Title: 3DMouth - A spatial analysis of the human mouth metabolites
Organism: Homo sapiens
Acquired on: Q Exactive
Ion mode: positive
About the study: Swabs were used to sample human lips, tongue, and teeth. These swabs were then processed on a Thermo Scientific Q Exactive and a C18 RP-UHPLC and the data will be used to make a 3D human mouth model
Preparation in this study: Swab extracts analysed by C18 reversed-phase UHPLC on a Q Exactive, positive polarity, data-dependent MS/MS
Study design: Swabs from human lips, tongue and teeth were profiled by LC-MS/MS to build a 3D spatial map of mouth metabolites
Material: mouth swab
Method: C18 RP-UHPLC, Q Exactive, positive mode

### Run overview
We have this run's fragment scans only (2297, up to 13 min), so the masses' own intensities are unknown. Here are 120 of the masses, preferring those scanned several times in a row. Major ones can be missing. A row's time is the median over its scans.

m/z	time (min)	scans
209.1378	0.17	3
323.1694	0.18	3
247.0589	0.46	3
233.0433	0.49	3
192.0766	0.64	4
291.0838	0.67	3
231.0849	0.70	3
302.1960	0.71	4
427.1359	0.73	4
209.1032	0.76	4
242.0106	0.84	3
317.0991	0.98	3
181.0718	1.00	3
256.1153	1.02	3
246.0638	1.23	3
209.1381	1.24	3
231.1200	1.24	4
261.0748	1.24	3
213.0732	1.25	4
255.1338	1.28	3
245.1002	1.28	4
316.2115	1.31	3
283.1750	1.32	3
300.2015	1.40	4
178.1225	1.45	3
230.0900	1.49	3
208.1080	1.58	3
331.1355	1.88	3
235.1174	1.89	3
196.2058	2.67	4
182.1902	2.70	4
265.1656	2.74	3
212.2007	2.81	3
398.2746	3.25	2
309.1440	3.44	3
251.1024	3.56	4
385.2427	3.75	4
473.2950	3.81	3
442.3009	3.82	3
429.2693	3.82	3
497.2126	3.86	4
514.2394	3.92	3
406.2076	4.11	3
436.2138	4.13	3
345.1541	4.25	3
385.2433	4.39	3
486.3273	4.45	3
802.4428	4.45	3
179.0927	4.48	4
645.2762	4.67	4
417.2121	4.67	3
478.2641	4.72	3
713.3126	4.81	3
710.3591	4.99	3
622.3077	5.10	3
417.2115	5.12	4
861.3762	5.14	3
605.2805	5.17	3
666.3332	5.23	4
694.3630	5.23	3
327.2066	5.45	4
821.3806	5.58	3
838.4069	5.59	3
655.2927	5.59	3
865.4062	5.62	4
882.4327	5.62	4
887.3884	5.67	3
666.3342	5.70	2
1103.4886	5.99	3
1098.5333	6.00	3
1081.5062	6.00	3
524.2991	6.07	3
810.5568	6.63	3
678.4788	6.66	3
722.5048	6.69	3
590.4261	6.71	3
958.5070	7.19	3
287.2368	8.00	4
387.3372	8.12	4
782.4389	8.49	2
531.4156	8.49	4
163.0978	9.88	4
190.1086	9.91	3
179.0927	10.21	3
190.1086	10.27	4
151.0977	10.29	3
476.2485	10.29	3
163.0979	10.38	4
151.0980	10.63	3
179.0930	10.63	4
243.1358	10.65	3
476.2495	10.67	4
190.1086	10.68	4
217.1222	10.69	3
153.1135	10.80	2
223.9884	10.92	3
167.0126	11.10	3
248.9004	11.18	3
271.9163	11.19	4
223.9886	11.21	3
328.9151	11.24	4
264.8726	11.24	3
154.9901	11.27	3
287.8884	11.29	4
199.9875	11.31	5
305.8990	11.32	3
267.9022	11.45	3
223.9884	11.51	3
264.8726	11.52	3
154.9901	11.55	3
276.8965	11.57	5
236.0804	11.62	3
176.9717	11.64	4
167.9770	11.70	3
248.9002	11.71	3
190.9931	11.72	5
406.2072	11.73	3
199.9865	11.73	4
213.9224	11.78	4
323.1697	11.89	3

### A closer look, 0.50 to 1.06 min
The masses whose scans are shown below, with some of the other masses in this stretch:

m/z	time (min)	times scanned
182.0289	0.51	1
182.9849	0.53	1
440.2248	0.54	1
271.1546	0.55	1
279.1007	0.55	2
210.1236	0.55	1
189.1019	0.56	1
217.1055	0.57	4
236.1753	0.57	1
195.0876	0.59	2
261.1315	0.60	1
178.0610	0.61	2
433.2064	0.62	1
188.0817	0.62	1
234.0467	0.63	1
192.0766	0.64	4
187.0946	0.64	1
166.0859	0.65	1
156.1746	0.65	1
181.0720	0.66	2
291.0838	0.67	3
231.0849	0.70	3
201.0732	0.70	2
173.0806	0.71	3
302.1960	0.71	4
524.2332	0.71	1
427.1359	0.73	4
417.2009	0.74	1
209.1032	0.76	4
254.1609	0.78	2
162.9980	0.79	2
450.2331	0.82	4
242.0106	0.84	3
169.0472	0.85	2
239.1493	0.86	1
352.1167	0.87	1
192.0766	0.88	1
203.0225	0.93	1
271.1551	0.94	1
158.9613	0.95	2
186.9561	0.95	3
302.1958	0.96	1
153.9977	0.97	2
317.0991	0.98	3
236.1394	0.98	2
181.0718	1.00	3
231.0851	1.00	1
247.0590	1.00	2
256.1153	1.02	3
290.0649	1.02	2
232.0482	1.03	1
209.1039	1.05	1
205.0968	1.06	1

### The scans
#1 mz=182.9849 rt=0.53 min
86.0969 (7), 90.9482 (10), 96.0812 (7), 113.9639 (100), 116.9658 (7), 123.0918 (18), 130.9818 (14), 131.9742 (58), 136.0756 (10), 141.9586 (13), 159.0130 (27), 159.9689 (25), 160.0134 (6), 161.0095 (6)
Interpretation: Reads as inorganic or metal-containing ion.

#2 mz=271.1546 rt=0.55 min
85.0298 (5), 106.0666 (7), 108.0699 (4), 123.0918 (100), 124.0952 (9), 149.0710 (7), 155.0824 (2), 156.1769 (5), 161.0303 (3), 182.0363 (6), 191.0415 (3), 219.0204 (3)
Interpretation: Tentative composition C15H19N4O+.
Peaks: 106.0666: C7H8N+; 123.0918: C7H11N2+; 149.0710: C8H9N2O+
Structure candidates for C15H18N4O [M+H]+, most likely first: 1,3-bis(5-amino-2-methylphenyl)urea, Cc1ccc(N)cc1NC(=O)Nc1cc(N)ccc1C (45%); 1,3-bis(3-amino-4-methylphenyl)urea, Cc1ccc(NC(=O)Nc2ccc(C)c(N)c2)cc1N (5%); 1,3-bis(3-amino-2-methylphenyl)urea, Cc1c(N)cccc1NC(=O)Nc1cccc(N)c1C (3%); other (47%)

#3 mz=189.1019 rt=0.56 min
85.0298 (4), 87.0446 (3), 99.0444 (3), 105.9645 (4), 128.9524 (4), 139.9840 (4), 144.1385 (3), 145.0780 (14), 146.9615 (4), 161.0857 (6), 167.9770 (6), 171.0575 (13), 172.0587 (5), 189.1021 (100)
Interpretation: Likely formula C11H12N2O ([M+H]+, ion C11H13N2O+).

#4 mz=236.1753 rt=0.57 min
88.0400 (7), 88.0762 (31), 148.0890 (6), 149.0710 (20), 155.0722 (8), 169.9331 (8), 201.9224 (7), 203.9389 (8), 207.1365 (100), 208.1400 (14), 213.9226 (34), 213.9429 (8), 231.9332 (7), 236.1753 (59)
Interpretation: By mass alone: 88.0762 C4H10NO+. Formula: undetermined. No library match.

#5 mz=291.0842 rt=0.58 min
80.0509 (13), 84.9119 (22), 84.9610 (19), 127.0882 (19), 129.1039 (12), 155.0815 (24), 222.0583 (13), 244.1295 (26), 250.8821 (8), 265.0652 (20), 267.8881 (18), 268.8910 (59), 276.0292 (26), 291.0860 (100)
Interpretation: By mass alone: 129.1039 C6H13N2O+, 127.0882 C6H11N2O+, 80.0509 C5H6N+. Formula: undetermined. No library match.

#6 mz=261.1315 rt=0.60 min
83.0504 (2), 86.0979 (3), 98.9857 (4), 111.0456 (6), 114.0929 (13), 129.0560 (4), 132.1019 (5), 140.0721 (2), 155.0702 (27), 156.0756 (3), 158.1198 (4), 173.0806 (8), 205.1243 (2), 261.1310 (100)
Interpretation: By mass alone: 114.0929 C6H12NO+, 86.0979 C5H12N+. Formula: undetermined. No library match.

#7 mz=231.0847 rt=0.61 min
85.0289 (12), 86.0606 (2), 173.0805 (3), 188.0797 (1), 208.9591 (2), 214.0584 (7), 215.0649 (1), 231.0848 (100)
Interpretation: Likely formula C9H12N4O2 ([M+Na]+, ion C9H12N4NaO2+). This scan alone may not settle the call.
Peaks: 85.0289: C4H5O2+; 86.0606: C4H8NO+; 188.0797: C8H11N3NaO+ (loss of HNCO); 214.0584: C9H9N3NaO2+ (loss of NH3); 231.0848: C9H12N4NaO2+ precursor

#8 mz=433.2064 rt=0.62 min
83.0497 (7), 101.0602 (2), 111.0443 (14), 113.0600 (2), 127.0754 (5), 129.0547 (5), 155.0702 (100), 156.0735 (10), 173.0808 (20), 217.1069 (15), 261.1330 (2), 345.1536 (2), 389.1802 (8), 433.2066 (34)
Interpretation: [M+H]+ of C20H32O10; best candidate, uncertain: 1,4,7,14,17,20-hexaoxacyclohexacosane-8,13,21,26-tetrone, O=C1CCCCC(=O)OCCOCCOC(=O)CCCCC(=O)OCCOCCO1. Class: Carboxylic acids and derivatives.
Peaks: 83.0497: C5H7O+; 111.0443: C6H7O2+; 127.0754: C7H11O2+; 129.0547: C6H9O3+; 217.1069: C10H17O5+; 389.1802: C18H29O9+ (loss of C2H4O); 433.2066: C20H33O10+ precursor
Structure candidates for C20H32O10 [M+H]+, most likely first: 1,4,7,14,17,20-hexaoxacyclohexacosane-8,13,21,26-tetrone, O=C1CCCCC(=O)OCCOCCOC(=O)CCCCC(=O)OCCOCCO1 (67%); other (33%)

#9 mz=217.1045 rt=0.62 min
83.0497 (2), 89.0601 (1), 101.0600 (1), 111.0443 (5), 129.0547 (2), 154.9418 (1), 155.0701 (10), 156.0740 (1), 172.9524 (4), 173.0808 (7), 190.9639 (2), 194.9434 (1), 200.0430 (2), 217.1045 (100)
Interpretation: Tentative composition C9H14N4NaO+. This scan alone may not settle the call.

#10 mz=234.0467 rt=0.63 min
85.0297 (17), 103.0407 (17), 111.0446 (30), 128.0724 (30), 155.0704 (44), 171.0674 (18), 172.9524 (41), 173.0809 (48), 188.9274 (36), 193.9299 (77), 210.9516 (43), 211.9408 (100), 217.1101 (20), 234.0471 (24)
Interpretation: By mass alone: 128.0724 C6H10NO2+, 85.0297 C4H5O2+. Formula: undetermined. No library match.

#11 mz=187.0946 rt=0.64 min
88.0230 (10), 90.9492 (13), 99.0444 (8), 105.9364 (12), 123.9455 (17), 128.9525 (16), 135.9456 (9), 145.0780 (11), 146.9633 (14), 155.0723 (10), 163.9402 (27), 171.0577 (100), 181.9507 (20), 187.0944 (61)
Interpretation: Reads as inorganic or metal-containing ion. This scan alone may not settle the call.

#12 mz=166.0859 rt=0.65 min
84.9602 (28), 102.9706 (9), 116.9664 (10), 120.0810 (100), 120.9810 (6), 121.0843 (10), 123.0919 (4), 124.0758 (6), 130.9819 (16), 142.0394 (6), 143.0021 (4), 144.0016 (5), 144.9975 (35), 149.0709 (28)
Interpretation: C9H11NO2, seen as [M+H]+; assigned to Phenylalanine, NC(Cc1ccccc1)C(=O)O.

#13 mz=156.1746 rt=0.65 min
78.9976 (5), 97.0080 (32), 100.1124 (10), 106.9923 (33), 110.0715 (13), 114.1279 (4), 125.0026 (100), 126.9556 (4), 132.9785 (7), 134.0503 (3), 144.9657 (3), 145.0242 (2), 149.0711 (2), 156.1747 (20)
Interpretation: The ion is C10H22N+. Much of the strong signal is not assigned to this ion.

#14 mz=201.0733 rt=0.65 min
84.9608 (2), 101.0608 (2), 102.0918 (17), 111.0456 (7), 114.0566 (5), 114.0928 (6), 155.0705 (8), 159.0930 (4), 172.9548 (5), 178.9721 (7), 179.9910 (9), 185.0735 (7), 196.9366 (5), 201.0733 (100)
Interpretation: Tentative composition C7H14NaO5+. This spectrum alone may not be enough to confirm it.

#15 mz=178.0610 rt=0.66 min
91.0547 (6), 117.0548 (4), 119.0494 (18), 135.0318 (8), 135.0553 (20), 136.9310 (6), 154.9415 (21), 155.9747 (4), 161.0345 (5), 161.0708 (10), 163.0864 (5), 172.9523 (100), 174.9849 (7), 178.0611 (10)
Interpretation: The ion is C8H8N3O2+. Much of the strong signal is not assigned to this ion.

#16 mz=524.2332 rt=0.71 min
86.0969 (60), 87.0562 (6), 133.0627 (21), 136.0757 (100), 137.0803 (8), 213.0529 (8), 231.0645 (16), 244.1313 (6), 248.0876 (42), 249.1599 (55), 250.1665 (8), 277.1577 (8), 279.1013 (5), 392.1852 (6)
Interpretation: Likely formula C23H33N5O9 ([M+H]+, ion C23H34N5O9+). Class: Polypeptides.
Peaks: 86.0969: C5H12N+; 87.0562: C3H7N2O+; 133.0627: C4H9N2O3+; 136.0757: C8H10NO+; 213.0529: C8H9N2O5+; 231.0645: C13H11O4+; 248.0876: C8H14N3O6+; 249.1599: C14H21N2O2+; 279.1013: C18H15O3+
Structure candidates for C23H33N5O9 [M+H]+, most likely first: CCC(C)C(N)C(=O)NC(Cc1ccc(O)cc1)C(=O)NC(CC(=O)O)C(=O)NC(CC(N)=O)C(=O)O (in silico) (7%); CC(C)CC(N)C(=O)NC(Cc1ccc(O)cc1)C(=O)NC(CC(=O)O)C(=O)NC(CC(N)=O)C(=O)O (in silico) (6%); other (87%)

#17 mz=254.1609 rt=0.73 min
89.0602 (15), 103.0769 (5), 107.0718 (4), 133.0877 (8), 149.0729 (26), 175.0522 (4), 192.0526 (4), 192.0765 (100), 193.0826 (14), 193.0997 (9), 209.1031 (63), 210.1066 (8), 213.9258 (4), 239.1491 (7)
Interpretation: Losses from the precursor: C2H7N to 209.1031. By mass alone: 89.0602 C4H9O2+. Formula: undetermined. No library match.

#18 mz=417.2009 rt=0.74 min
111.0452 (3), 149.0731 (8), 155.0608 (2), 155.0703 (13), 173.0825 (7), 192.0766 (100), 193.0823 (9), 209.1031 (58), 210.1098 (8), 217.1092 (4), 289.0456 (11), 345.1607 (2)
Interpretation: Comes out with scan 7, and the two masses fit one molecule, C9H12N4O2, as [M+Na]+ there and [2M+H]+ here. That would make the ion C18H25N8O4+.
Peaks: 192.0766: C9H10N3O2+; 209.1031: C9H13N4O2+; 210.1098: C7H12N7O+; 289.0456: C9H5N8O4+

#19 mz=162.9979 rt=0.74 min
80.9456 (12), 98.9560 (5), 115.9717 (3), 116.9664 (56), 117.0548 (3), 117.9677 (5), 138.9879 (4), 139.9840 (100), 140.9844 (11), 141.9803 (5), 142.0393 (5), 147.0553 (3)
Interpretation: Reads as inorganic or metal-containing ion.

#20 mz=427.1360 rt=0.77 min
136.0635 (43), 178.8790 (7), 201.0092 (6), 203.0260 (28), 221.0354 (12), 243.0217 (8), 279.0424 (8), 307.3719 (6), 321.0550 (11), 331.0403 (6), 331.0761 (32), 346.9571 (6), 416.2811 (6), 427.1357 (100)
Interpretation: [M+K]+ of C18H28O9; best candidate, uncertain: 1,4,7,14,17-pentaoxacyclotricosane-8,13,18,23-tetrone, O=C1CCCCC(=O)OCCOC(=O)CCCCC(=O)OCCOCCO1. Another ion of the same compound would help confirm this.
Peaks: 203.0260: C13H8K+; 221.0354: C13H10KO+; 279.0424: C15H12KO3+; 331.0403: C11H16KO9+ (loss of C7H12); 427.1357: C18H28KO9+ precursor

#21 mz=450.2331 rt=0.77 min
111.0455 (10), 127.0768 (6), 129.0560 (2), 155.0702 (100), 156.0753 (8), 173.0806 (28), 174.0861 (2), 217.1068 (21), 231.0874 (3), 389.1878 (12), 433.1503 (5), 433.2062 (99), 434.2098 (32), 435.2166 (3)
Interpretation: [M+NH4]+ of C20H32O10, probably 1,4,7,14,17,20-hexaoxacyclohexacosane-8,13,21,26-tetrone, O=C1CCCCC(=O)OCCOCCOC(=O)CCCCC(=O)OCCOCCO1. Class: Carboxylic acids and derivatives.
Peaks: 111.0455: C6H7O2+; 127.0768: C7H11O2+; 217.1068: C10H17O5+; 433.2062: C20H33O10+ (loss of NH3)
Structure candidates for C20H32O10 [M+NH4]+, most likely first: 1,4,7,14,17,20-hexaoxacyclohexacosane-8,13,21,26-tetrone, O=C1CCCCC(=O)OCCOCCOC(=O)CCCCC(=O)OCCOCCO1 (73%); other (27%)

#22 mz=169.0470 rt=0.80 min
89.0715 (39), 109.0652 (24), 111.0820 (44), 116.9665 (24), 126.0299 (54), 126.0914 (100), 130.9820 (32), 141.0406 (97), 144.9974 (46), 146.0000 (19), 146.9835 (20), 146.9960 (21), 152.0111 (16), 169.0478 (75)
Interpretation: Tentative composition C6H10NaO4+. This scan alone may not settle the call.

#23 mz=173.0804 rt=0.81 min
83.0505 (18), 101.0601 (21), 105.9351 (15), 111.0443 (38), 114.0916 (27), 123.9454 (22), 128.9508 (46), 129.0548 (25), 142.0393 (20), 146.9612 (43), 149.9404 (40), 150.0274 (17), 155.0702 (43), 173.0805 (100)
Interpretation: Tentative composition C8H13O4+. Possibly formed in the source. Much of the strong signal is not assigned to this ion.

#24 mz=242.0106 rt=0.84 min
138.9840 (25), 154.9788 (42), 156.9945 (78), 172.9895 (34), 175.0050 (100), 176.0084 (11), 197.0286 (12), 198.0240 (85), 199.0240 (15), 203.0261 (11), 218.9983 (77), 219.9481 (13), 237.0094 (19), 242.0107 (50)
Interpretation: Probably not a sample metabolite as such: iron adduct ion, FeC8H12NO4+.

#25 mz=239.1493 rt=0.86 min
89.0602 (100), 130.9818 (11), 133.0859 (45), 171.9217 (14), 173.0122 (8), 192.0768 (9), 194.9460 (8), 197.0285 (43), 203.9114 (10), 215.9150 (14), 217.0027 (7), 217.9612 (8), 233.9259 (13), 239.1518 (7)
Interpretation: Likely formula C10H22O6 ([M+H]+, ion C10H23O6+).
Peaks: 89.0602: C4H9O2+; 239.1518: C10H23O6+ precursor
Structure candidates for C10H22O6 [M+H]+, most likely first: pentaethylene glycol, OCCOCCOCCOCCOCCO (43%); other (57%)

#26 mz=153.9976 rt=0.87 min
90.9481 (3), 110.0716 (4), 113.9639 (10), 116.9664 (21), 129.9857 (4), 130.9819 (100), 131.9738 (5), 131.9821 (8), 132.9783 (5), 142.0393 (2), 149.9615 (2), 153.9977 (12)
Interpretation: Reads as inorganic or metal-containing ion.

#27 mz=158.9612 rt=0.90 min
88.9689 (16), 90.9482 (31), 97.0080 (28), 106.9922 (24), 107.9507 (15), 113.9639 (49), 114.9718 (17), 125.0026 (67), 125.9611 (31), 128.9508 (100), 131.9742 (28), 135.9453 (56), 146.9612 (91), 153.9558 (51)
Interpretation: Reads as inorganic or metal-containing ion.

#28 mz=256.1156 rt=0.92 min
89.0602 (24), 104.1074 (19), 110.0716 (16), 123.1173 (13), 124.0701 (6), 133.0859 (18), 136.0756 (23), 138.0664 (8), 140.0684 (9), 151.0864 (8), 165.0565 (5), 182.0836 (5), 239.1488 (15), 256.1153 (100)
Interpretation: Likely formula C10H19NO5 ([M+Na]+, ion C10H19NNaO5+). This scan alone may not settle the call.
Peaks: 89.0602: C4H9O2+; 104.1074: C5H14NO+; 123.1173: C9H15+; 136.0756: C8H10NO+; 140.0684: C5H11NNaO2+; 165.0565: C9H9O3+; 256.1153: C10H19NNaO5+ precursor

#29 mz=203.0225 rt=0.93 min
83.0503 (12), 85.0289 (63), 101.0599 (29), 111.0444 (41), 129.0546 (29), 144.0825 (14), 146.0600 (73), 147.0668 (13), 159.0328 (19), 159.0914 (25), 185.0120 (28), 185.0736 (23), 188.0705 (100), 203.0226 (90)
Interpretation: Losses from the precursor: H2O to 185.0120, CO2 to 159.0328. By mass alone: 85.0289 C4H5O2+. Formula: undetermined. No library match.

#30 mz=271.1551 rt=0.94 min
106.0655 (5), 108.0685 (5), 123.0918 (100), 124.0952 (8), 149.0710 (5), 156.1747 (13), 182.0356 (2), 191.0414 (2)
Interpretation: Tentative composition C15H19N4O+.
Peaks: 106.0655: C7H8N+; 123.0918: C7H11N2+; 149.0710: C8H9N2O+
Structure candidates for C15H18N4O [M+H]+, most likely first: 1,3-bis(5-amino-2-methylphenyl)urea, Cc1ccc(N)cc1NC(=O)Nc1cc(N)ccc1C (45%); 1,3-bis(3-amino-4-methylphenyl)urea, Cc1ccc(NC(=O)Nc2ccc(C)c(N)c2)cc1N (5%); 1,3-bis(3-amino-2-methylphenyl)urea, Cc1c(N)cccc1NC(=O)Nc1cccc(N)c1C (3%); other (47%)

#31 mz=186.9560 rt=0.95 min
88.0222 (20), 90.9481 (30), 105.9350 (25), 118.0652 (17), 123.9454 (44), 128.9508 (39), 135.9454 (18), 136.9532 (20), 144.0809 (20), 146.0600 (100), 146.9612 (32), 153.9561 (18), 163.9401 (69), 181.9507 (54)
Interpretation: Reads as inorganic or metal-containing ion.

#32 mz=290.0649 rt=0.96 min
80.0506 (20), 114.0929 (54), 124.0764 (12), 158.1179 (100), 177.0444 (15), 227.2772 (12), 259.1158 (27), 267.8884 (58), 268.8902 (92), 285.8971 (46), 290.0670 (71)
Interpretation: By mass alone: 80.0506 C5H6N+. Formula: undetermined. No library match.

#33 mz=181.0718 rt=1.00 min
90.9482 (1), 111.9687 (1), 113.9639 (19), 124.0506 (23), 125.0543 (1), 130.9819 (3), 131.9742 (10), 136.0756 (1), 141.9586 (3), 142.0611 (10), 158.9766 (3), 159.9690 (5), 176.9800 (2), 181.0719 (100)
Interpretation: [M+H]+ of C7H8N4O2, probably Theophylline, Cn1c(=O)c2[nH]cnc2n(C)c1=O.

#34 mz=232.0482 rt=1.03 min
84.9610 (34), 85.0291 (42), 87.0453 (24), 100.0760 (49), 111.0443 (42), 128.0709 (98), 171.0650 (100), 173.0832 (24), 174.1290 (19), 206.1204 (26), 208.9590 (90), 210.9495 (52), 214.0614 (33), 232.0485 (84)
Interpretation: By mass alone: 87.0453 C4H7O2+, 85.0291 C4H5O2+. Formula: undetermined. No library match.

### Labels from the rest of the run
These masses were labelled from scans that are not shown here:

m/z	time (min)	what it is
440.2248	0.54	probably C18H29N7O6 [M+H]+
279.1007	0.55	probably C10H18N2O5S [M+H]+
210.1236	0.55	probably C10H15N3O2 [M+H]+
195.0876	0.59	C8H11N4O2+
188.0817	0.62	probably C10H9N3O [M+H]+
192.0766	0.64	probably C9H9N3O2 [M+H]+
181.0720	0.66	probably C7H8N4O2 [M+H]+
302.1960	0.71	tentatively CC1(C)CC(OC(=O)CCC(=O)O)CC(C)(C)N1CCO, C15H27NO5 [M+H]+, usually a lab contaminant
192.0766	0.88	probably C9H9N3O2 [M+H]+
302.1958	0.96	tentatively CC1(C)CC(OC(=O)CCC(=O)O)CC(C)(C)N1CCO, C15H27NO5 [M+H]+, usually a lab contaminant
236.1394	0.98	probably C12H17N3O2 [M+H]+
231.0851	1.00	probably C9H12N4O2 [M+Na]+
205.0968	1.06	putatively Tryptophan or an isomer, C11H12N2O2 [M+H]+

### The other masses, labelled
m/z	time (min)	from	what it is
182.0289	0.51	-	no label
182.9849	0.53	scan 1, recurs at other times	probably an inorganic or metal-containing ion (perhaps background, or a peak's tail)
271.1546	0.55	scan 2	tentatively C15H19N4O+
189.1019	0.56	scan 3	probably C11H12N2O [M+H]+
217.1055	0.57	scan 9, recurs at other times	tentatively C9H14N4NaO+ (perhaps background, or a peak's tail)
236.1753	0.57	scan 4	no label
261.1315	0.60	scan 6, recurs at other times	no label (perhaps background, or a peak's tail)
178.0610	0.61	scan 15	probably C8H8N3O2+ (the spectrum may be mixed)
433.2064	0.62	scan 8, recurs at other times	tentatively 1,4,7,14,17,20-hexaoxacyclohexacosane-8,13,21,26-tetrone, C20H32O10 [M+H]+, usually a lab contaminant (perhaps background, or a peak's tail)
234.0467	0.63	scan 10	no label
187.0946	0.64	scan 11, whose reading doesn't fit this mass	no label
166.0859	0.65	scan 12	likely Phenylalanine, C9H11NO2 [M+H]+
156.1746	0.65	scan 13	probably C10H22N+ (the spectrum may be mixed)
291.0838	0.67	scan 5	no label
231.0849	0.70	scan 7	probably C9H12N4O2 [M+Na]+
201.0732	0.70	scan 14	tentatively C7H14NaO5+
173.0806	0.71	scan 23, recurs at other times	tentatively C8H13O4+ (the spectrum may be mixed) (perhaps background, or a peak's tail)
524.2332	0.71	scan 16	probably C23H33N5O9 [M+H]+
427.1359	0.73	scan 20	tentatively 1,4,7,14,17-pentaoxacyclotricosane-8,13,18,23-tetrone, C18H28O9 [M+K]+, usually a lab contaminant
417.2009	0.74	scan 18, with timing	probably [2M+H]+ of the molecule that gives 231.0849 (C9H12N4O2)
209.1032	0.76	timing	probably [M+H]+ of the molecule that gives 231.0849 (C9H12N4O2)
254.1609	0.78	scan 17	no label
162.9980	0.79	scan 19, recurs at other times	probably an inorganic or metal-containing ion (perhaps background, or a peak's tail)
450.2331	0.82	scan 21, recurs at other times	likely 1,4,7,14,17,20-hexaoxacyclohexacosane-8,13,21,26-tetrone, C20H32O10 [M+NH4]+, usually a lab contaminant (perhaps background, or a peak's tail)
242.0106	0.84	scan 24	probably an iron adduct ion
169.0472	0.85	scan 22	tentatively C6H10NaO4+
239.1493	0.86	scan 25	probably C10H22O6 [M+H]+
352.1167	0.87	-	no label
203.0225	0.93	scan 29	no label
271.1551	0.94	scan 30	tentatively C15H19N4O+
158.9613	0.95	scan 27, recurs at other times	probably an inorganic or metal-containing ion (perhaps background, or a peak's tail)
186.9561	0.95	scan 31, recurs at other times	probably an inorganic or metal-containing ion (perhaps background, or a peak's tail)
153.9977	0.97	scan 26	probably an inorganic or metal-containing ion
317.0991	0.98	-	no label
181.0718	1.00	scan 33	likely Theophylline, C7H8N4O2 [M+H]+
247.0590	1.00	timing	probably [M+K]+ of the molecule that gives 231.0851 (C9H12N4O2)
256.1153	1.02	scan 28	probably C10H19NO5 [M+Na]+
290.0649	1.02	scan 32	no label
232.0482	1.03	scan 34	no label
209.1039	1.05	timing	probably [M+H]+ of the molecule that gives 231.0851 (C9H12N4O2)

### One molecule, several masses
- At 0.70 min, 3 masses probably come from one molecule, C9H12N4O2: 231.0849 [M+Na]+, 209.1032 [M+H]+ and 417.2009 [2M+H]+.
- At 1.00 min, 3 masses probably come from one molecule, C9H12N4O2: 231.0851 [M+Na]+, 209.1039 [M+H]+ and 247.0590 [M+K]+.